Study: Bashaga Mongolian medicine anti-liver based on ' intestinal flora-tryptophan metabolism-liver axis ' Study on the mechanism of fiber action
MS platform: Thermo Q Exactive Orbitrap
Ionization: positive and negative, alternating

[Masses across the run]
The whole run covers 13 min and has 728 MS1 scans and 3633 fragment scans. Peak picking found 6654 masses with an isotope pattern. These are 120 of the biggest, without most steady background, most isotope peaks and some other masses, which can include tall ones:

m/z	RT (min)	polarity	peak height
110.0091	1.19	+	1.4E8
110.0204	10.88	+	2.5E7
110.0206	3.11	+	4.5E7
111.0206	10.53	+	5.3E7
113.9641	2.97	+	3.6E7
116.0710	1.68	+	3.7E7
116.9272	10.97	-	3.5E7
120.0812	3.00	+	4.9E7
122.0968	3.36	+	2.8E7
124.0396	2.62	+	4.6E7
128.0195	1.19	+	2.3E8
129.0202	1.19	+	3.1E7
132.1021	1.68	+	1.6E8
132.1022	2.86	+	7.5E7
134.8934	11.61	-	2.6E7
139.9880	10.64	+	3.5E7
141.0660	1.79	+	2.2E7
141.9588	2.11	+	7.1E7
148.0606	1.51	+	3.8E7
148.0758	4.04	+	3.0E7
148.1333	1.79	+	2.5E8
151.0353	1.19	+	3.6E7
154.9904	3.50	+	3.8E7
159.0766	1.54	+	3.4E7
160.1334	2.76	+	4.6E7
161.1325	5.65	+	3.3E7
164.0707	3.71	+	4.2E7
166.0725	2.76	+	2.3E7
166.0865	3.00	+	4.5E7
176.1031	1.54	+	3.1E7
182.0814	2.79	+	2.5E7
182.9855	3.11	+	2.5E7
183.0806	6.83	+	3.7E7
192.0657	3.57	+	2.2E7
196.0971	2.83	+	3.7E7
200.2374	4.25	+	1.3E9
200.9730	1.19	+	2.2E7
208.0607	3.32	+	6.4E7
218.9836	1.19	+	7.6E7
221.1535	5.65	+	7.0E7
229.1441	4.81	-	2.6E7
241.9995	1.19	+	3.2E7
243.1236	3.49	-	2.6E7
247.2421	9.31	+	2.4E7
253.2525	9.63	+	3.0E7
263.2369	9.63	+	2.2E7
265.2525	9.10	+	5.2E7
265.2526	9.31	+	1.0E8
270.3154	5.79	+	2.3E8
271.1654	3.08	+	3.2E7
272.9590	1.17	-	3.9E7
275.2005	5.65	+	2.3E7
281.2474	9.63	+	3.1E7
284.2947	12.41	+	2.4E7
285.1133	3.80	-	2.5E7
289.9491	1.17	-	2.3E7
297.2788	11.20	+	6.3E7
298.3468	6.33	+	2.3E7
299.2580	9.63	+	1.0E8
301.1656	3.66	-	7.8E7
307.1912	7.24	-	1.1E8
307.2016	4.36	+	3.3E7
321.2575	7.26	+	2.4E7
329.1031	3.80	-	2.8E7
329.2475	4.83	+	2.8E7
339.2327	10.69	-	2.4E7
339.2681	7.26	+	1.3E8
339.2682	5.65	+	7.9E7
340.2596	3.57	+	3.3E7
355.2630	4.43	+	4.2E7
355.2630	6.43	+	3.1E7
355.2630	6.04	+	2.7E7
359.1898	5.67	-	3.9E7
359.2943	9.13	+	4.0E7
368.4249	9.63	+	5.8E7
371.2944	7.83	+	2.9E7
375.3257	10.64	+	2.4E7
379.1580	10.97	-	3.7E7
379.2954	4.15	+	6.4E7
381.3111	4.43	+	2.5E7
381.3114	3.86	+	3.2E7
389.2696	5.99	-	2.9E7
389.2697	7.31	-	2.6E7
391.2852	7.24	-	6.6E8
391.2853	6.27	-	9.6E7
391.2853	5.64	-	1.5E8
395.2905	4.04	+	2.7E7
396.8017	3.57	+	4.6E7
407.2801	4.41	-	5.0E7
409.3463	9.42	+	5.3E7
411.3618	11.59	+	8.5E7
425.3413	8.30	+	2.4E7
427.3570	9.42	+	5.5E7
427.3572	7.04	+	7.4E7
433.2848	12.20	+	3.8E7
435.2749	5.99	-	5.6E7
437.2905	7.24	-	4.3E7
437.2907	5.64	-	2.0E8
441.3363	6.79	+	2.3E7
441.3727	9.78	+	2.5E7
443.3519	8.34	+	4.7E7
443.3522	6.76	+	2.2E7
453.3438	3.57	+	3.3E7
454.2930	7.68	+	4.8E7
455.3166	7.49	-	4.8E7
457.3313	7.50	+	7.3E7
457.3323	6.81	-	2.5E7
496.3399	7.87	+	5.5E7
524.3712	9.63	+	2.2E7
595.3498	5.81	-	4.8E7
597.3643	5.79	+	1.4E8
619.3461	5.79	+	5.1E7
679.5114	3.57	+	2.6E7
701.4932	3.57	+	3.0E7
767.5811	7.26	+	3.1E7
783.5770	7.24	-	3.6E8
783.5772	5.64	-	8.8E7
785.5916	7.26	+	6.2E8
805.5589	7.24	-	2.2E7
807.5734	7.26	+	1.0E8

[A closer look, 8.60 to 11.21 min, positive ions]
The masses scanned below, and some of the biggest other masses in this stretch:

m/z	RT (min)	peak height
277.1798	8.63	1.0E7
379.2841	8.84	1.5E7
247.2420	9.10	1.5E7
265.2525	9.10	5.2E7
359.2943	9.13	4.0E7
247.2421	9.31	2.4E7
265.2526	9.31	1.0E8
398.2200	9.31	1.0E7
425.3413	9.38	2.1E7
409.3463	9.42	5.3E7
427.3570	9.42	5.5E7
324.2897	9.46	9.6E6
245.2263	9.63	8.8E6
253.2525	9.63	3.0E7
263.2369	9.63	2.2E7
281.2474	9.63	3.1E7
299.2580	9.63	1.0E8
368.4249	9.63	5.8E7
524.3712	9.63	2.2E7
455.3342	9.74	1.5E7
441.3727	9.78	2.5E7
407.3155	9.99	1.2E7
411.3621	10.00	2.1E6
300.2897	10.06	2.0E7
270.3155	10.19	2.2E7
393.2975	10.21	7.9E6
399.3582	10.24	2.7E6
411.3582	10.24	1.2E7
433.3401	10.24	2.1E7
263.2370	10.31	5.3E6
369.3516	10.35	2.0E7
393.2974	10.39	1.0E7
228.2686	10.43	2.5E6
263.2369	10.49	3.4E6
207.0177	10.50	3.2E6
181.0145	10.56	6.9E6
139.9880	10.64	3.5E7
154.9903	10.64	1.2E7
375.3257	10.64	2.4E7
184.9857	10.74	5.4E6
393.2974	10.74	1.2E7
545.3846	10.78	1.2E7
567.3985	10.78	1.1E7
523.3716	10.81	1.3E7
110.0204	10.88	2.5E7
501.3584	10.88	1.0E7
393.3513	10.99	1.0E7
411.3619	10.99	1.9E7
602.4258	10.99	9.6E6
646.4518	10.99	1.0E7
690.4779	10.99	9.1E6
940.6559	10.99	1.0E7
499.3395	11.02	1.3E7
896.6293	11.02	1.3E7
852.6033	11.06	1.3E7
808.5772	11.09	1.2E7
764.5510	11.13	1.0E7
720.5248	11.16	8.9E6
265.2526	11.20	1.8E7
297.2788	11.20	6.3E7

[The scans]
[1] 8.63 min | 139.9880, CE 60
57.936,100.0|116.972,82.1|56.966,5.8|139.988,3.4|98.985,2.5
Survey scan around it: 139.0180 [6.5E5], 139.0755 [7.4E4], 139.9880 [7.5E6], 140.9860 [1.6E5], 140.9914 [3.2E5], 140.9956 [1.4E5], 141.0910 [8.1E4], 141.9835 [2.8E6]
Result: Likely inorganic or metal-containing ion. Estimated probability 0.80.

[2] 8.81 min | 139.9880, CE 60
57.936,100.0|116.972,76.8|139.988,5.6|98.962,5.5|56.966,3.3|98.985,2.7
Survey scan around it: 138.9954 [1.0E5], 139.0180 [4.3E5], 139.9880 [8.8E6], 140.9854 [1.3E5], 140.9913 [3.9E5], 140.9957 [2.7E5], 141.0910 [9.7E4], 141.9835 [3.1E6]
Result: Likely inorganic or metal-containing ion. Estimated probability 0.80.

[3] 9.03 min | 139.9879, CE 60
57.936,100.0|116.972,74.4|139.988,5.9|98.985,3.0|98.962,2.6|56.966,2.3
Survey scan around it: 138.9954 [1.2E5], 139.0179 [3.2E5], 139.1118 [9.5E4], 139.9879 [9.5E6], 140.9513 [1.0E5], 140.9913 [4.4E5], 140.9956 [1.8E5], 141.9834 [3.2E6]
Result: Likely inorganic or metal-containing ion. Estimated probability 0.80.

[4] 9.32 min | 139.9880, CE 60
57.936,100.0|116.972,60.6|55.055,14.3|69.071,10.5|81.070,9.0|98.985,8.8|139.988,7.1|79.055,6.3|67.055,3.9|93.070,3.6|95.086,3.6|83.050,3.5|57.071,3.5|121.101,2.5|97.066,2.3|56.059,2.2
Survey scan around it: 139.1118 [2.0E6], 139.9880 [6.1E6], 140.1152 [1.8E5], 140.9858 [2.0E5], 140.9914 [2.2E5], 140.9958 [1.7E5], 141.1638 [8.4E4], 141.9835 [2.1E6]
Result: Likely inorganic or metal-containing ion. Estimated probability 0.80.

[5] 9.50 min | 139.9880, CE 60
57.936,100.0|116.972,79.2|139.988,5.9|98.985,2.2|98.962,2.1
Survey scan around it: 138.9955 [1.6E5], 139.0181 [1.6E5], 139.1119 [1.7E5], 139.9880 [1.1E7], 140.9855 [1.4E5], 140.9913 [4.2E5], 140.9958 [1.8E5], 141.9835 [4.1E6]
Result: Likely inorganic or metal-containing ion. Estimated probability 0.80.

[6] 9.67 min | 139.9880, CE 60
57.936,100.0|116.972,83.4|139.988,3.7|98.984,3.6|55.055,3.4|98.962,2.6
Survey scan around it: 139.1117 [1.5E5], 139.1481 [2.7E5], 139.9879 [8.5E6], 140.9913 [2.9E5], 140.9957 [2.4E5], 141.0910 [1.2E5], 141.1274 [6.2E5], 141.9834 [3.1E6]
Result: Likely inorganic or metal-containing ion. Estimated probability 0.80.

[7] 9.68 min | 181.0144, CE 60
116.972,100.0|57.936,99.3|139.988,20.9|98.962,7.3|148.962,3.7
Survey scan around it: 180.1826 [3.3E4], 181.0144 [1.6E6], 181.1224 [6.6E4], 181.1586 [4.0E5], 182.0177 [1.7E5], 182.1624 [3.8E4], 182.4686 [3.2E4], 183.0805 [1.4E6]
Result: Likely inorganic or metal-containing ion. Estimated probability 0.80.

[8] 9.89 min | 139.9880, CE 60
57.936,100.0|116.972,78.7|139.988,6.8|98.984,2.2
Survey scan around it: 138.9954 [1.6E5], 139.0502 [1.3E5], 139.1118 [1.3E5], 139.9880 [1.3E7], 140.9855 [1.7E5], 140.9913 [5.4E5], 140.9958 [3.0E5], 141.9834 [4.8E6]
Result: Likely inorganic or metal-containing ion. Estimated probability 0.80.

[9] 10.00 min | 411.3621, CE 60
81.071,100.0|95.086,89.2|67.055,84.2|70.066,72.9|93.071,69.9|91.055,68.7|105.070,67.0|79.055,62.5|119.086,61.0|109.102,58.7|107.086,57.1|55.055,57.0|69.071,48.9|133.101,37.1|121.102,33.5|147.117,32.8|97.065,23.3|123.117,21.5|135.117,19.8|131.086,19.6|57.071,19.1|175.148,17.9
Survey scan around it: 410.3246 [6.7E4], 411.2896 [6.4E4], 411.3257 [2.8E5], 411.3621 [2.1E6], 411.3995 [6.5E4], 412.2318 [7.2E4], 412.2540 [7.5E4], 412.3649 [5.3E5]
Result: By mass alone: 133.101 C10H13+, 123.117 C9H15+, 121.102 C9H13+, 119.086 C9H11+, 109.102 C8H13+, 107.086 C8H11+, 105.070 C8H9+, 97.065 C6H9O+, 95.086 C7H11+, 93.071 C7H9+, 91.055 C7H7+, 81.071 C6H9+, 79.055 C6H7+, 70.066 C4H8N+, 67.055 C5H7+. No formula scored well. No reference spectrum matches.

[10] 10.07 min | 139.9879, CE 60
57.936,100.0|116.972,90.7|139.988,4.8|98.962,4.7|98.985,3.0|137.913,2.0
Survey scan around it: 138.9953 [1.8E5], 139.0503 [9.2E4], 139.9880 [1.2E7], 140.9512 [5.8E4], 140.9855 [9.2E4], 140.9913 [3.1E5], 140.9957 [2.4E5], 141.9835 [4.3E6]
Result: Likely inorganic or metal-containing ion. Estimated probability 0.80.

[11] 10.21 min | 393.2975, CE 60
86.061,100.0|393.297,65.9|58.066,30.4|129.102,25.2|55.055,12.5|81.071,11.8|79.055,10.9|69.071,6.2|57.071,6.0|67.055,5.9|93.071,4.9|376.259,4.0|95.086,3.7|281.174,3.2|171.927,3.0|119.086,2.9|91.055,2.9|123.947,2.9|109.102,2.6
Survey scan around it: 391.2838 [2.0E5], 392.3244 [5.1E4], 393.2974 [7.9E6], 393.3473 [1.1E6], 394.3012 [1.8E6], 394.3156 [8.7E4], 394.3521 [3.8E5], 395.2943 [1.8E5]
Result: By mass alone: 86.061 C4H8NO+, 81.071 C6H9+, 79.055 C6H7+. No formula scored well. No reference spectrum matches.

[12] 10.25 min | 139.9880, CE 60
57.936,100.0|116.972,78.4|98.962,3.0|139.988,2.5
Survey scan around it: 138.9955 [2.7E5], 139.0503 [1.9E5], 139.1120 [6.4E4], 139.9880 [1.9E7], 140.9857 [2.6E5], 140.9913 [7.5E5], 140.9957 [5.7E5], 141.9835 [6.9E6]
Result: Likely inorganic or metal-containing ion. Estimated probability 0.80.

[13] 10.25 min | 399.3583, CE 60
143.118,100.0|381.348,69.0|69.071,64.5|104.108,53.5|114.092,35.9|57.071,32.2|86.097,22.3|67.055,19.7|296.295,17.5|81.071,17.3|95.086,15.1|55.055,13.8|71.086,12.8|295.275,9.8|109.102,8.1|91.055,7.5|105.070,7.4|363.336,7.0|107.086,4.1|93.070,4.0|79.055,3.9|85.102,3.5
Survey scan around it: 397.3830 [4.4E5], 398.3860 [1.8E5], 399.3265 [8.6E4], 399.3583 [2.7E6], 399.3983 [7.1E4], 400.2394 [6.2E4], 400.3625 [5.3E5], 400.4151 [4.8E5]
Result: Ion formula probably C23H47N2O3+. Estimated probability 0.78.
Peaks: 55.055 C4H7+; 57.071 C4H9+; 67.055 C5H7+; 69.071 C5H9+; 71.086 C5H11+; 81.071 C6H9+; 86.097 C5H12N+; 91.055 C7H7+; 95.086 C7H11+; 104.108 C5H14NO+; 105.070 C8H9+; 107.086 C8H11+; 109.102 C8H13+; 114.092 C6H12NO+; 143.118 C7H15N2O+; 295.275 C18H35N2O+

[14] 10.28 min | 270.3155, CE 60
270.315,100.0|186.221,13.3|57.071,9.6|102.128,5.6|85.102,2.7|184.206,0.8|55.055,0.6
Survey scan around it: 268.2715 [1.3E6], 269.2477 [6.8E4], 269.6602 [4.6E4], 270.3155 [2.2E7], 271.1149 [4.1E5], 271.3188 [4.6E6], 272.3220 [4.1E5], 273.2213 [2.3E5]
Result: Composition C18H40N+; not identified further. Estimated probability 1.00. Class: Organonitrogen compounds.
Peaks: 55.055 C4H7+; 57.071 C4H9+; 85.102 C6H13+; 102.128 C6H16N+; 270.315 C18H40N+ (precursor)

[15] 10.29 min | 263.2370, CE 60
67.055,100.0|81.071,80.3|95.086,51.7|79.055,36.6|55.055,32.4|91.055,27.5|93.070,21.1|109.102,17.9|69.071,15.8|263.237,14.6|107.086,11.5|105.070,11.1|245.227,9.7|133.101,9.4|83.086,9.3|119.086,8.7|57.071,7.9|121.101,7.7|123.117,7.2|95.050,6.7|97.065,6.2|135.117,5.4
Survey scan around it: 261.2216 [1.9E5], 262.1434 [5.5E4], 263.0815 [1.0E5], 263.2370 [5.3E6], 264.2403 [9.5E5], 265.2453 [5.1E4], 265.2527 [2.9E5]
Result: Composition C18H31O+; not identified further. Estimated probability 1.00. Class: Fatty Acyls.
Peaks: 55.055 C4H7+; 57.071 C4H9+; 67.055 C5H7+; 69.071 C5H9+; 79.055 C6H7+; 81.071 C6H9+; 83.086 C6H11+; 91.055 C7H7+; 93.070 C7H9+; 95.050 C6H7O+; 95.086 C7H11+; 97.065 C6H9O+; 105.070 C8H9+; 107.086 C8H11+; 109.102 C8H13+; 119.086 C9H11+; 121.101 C9H13+; 123.117 C9H15+; 133.101 C10H13+; 135.117 C10H15+; 245.227 C18H29+; 263.237 C18H31O+ (precursor)

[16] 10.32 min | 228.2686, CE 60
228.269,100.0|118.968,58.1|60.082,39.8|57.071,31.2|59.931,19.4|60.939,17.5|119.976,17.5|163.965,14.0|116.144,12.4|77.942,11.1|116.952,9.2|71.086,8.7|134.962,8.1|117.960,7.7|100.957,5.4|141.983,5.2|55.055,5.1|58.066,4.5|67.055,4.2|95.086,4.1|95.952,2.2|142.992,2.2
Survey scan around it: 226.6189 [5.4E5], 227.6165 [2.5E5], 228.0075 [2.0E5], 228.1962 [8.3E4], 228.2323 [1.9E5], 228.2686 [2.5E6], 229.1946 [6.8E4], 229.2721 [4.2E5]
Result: Ion formula probably C15H34N+.

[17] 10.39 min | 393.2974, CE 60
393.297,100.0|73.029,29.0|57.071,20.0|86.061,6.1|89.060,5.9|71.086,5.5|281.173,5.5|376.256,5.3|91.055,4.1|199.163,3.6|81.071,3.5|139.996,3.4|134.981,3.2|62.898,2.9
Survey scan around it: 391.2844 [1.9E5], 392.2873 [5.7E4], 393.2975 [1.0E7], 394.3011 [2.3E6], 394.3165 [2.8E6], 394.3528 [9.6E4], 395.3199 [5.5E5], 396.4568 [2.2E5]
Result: Likely Di(2-ethylhexyl) adipate, CCCCC(CC)COC(=O)CCCCC(=O)OCC(CC)CCCC (C22H42O4, [M+Na]+). Estimated probability 0.83. Class: Fatty Acyls. Another ion of the same compound would help confirm this.
Peaks: 57.071 C4H9+ (*CCCC); 71.086 C5H11+; 73.029 C3H5O2+; 81.071 C6H9+; 91.055 C7H7+; 281.173 C14H26NaO4+; 393.297 C22H42NaO4+ (precursor)

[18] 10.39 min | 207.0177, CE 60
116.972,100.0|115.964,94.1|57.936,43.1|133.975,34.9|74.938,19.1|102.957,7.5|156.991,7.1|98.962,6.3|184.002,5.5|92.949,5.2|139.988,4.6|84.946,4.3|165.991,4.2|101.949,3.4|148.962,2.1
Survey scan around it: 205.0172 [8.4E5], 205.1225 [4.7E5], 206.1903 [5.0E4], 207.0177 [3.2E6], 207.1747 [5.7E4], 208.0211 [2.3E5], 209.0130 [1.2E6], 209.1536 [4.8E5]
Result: Likely inorganic or metal-containing ion. Estimated probability 0.80.

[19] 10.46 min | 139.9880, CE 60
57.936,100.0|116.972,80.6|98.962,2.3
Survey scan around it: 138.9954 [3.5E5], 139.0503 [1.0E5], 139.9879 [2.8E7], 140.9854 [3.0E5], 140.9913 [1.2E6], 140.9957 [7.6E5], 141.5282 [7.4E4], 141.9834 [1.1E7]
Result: Likely inorganic or metal-containing ion. Estimated probability 0.80.

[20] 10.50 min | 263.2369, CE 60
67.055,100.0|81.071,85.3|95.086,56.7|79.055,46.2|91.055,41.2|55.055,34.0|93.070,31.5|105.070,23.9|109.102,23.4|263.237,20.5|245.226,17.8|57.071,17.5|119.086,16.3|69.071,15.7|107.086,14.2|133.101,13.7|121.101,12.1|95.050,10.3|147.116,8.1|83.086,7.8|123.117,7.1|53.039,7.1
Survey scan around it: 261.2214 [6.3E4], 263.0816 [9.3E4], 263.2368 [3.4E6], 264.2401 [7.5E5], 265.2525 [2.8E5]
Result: Composition C18H31O+; not identified further. Estimated probability 1.00. Class: Fatty Acyls.
Peaks: 53.039 C4H5+; 55.055 C4H7+; 57.071 C4H9+; 67.055 C5H7+; 69.071 C5H9+; 79.055 C6H7+; 81.071 C6H9+; 83.086 C6H11+; 91.055 C7H7+; 93.070 C7H9+; 95.050 C6H7O+; 95.086 C7H11+; 105.070 C8H9+; 107.086 C8H11+; 109.102 C8H13+; 119.086 C9H11+; 121.101 C9H13+; 123.117 C9H15+; 133.101 C10H13+; 263.237 C18H31O+ (precursor)

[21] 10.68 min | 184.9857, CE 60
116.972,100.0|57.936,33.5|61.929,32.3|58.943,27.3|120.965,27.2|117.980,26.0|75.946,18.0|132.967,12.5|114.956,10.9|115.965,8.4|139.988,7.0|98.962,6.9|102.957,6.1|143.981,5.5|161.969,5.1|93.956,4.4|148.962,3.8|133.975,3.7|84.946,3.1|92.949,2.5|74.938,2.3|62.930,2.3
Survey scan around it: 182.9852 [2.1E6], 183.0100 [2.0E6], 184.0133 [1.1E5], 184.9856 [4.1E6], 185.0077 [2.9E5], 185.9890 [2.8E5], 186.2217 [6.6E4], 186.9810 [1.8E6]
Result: Likely inorganic or metal-containing ion. Estimated probability 0.80.

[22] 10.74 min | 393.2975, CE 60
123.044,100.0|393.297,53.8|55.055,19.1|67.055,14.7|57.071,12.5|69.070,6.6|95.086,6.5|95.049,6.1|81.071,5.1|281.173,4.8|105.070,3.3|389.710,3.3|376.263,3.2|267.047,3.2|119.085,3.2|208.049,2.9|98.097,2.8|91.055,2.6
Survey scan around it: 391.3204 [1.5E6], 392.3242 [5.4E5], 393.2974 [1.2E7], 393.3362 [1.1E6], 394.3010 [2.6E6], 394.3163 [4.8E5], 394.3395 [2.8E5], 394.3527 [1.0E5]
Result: Ranked ion formulas (unconfirmed): C22H42NaO4+ 0.76. If right, neutral C22H42O4, [M+Na]+. Under C22H42NaO4+: fragment formulas: 281.173 C14H26NaO4+, 123.044 C7H7O2+, 95.086 C7H11+, 95.049 C6H7O+, 81.071 C6H9+, 69.070 C5H9+, 67.055 C5H7+, 57.071 C4H9+, 55.055 C4H7+. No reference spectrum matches.

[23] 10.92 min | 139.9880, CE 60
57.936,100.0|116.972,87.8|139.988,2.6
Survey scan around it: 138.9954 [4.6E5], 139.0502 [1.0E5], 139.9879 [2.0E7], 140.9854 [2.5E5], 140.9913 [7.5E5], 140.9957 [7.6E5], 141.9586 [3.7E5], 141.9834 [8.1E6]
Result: Likely inorganic or metal-containing ion. A better scan would help confirm this. Estimated probability 0.78.

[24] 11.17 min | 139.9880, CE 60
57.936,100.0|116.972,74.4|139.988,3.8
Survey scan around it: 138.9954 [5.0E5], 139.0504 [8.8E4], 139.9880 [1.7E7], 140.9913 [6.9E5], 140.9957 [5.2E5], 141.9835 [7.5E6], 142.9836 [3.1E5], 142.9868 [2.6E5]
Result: Likely inorganic or metal-containing ion. A better scan would help confirm this. Estimated probability 0.78.

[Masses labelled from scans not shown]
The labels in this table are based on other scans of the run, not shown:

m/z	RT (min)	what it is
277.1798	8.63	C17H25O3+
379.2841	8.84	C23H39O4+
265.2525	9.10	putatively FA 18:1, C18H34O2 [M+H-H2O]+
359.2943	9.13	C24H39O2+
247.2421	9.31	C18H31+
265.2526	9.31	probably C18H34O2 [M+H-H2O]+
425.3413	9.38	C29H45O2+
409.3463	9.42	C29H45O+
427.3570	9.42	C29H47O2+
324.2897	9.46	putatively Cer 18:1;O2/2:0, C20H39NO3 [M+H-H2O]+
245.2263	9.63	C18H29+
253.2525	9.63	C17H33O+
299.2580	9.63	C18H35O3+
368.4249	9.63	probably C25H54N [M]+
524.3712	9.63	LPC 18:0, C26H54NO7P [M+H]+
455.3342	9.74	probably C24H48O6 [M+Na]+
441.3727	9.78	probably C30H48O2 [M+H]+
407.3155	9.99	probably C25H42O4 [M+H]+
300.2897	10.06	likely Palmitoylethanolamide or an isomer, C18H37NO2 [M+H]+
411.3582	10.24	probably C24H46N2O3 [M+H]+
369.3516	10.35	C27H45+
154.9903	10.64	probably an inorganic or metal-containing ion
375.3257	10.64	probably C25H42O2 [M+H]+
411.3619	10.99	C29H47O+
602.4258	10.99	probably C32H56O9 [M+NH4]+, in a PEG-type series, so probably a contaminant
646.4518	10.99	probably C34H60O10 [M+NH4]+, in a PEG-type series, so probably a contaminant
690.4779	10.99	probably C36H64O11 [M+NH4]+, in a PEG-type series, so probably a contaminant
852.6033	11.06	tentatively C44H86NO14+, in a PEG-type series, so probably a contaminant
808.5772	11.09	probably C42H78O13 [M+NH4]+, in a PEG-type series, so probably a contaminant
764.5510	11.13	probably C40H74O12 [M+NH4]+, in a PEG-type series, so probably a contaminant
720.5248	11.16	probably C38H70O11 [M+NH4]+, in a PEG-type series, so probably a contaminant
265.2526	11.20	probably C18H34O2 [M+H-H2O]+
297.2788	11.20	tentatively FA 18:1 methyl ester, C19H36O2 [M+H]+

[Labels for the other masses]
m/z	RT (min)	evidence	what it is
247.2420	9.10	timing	probably [M+H-2H2O]+ of the molecule that gives 265.2525 (putatively FA 18:1)
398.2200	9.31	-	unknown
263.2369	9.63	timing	probably [M+H-2H2O]+ of the molecule that gives 299.2580 (C18H34O3)
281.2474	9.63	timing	probably [M+H-H2O]+ of the molecule that gives 299.2580 (C18H34O3)
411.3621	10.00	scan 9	unknown
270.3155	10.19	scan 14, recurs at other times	C18H40N+ (perhaps background, or a peak's tail)
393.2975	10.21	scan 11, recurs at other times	unknown (perhaps background, or a peak's tail)
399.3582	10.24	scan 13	tentatively C23H47N2O3+
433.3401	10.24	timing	probably [M+Na]+ of the molecule that gives 411.3582 (C24H46N2O3)
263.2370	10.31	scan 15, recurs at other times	C18H31O+ (perhaps background, or a peak's tail)
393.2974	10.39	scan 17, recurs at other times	likely Di(2-ethylhexyl) adipate, C22H42O4 [M+Na]+, usually a lab contaminant (perhaps background, or a peak's tail)
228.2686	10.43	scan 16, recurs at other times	tentatively C15H34N+ (perhaps background, or a peak's tail)
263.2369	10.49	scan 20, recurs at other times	C18H31O+ (perhaps background, or a peak's tail)
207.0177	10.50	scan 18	probably an inorganic or metal-containing ion
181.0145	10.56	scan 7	probably an inorganic or metal-containing ion
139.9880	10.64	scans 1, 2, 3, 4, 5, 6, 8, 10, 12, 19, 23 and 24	probably an inorganic or metal-containing ion
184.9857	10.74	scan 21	probably an inorganic or metal-containing ion
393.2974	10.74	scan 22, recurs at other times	unknown (perhaps background, or a peak's tail)
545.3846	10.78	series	probably an ethoxylated polymer, one of a series 44.026 Da apart in neutral mass
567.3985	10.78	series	probably an ethoxylated polymer, one of a series 44.026 Da apart in neutral mass
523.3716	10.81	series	probably an ethoxylated polymer, one of a series 44.026 Da apart in neutral mass
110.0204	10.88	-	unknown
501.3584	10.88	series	probably an ethoxylated polymer, one of a series 44.026 Da apart in neutral mass
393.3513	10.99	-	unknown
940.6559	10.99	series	probably an ethoxylated polymer, one of a series 44.026 Da apart in neutral mass
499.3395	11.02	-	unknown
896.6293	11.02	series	probably an ethoxylated polymer, one of a series 44.026 Da apart in neutral mass

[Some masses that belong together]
- At 9.10 min, 2 masses probably come from one molecule, putatively FA 18:1 (C18H34O2): 265.2525 [M+H-H2O]+ and 247.2420 [M+H-2H2O]+.
- At 9.63 min, 3 masses probably come from one molecule, C18H34O3: 299.2580 [M+H]+, 281.2474 [M+H-H2O]+ and 263.2369 [M+H-2H2O]+.
- At 10.24 min, 2 masses probably come from one molecule, C24H46N2O3: 411.3582 [M+H]+ and 433.3401 [M+Na]+.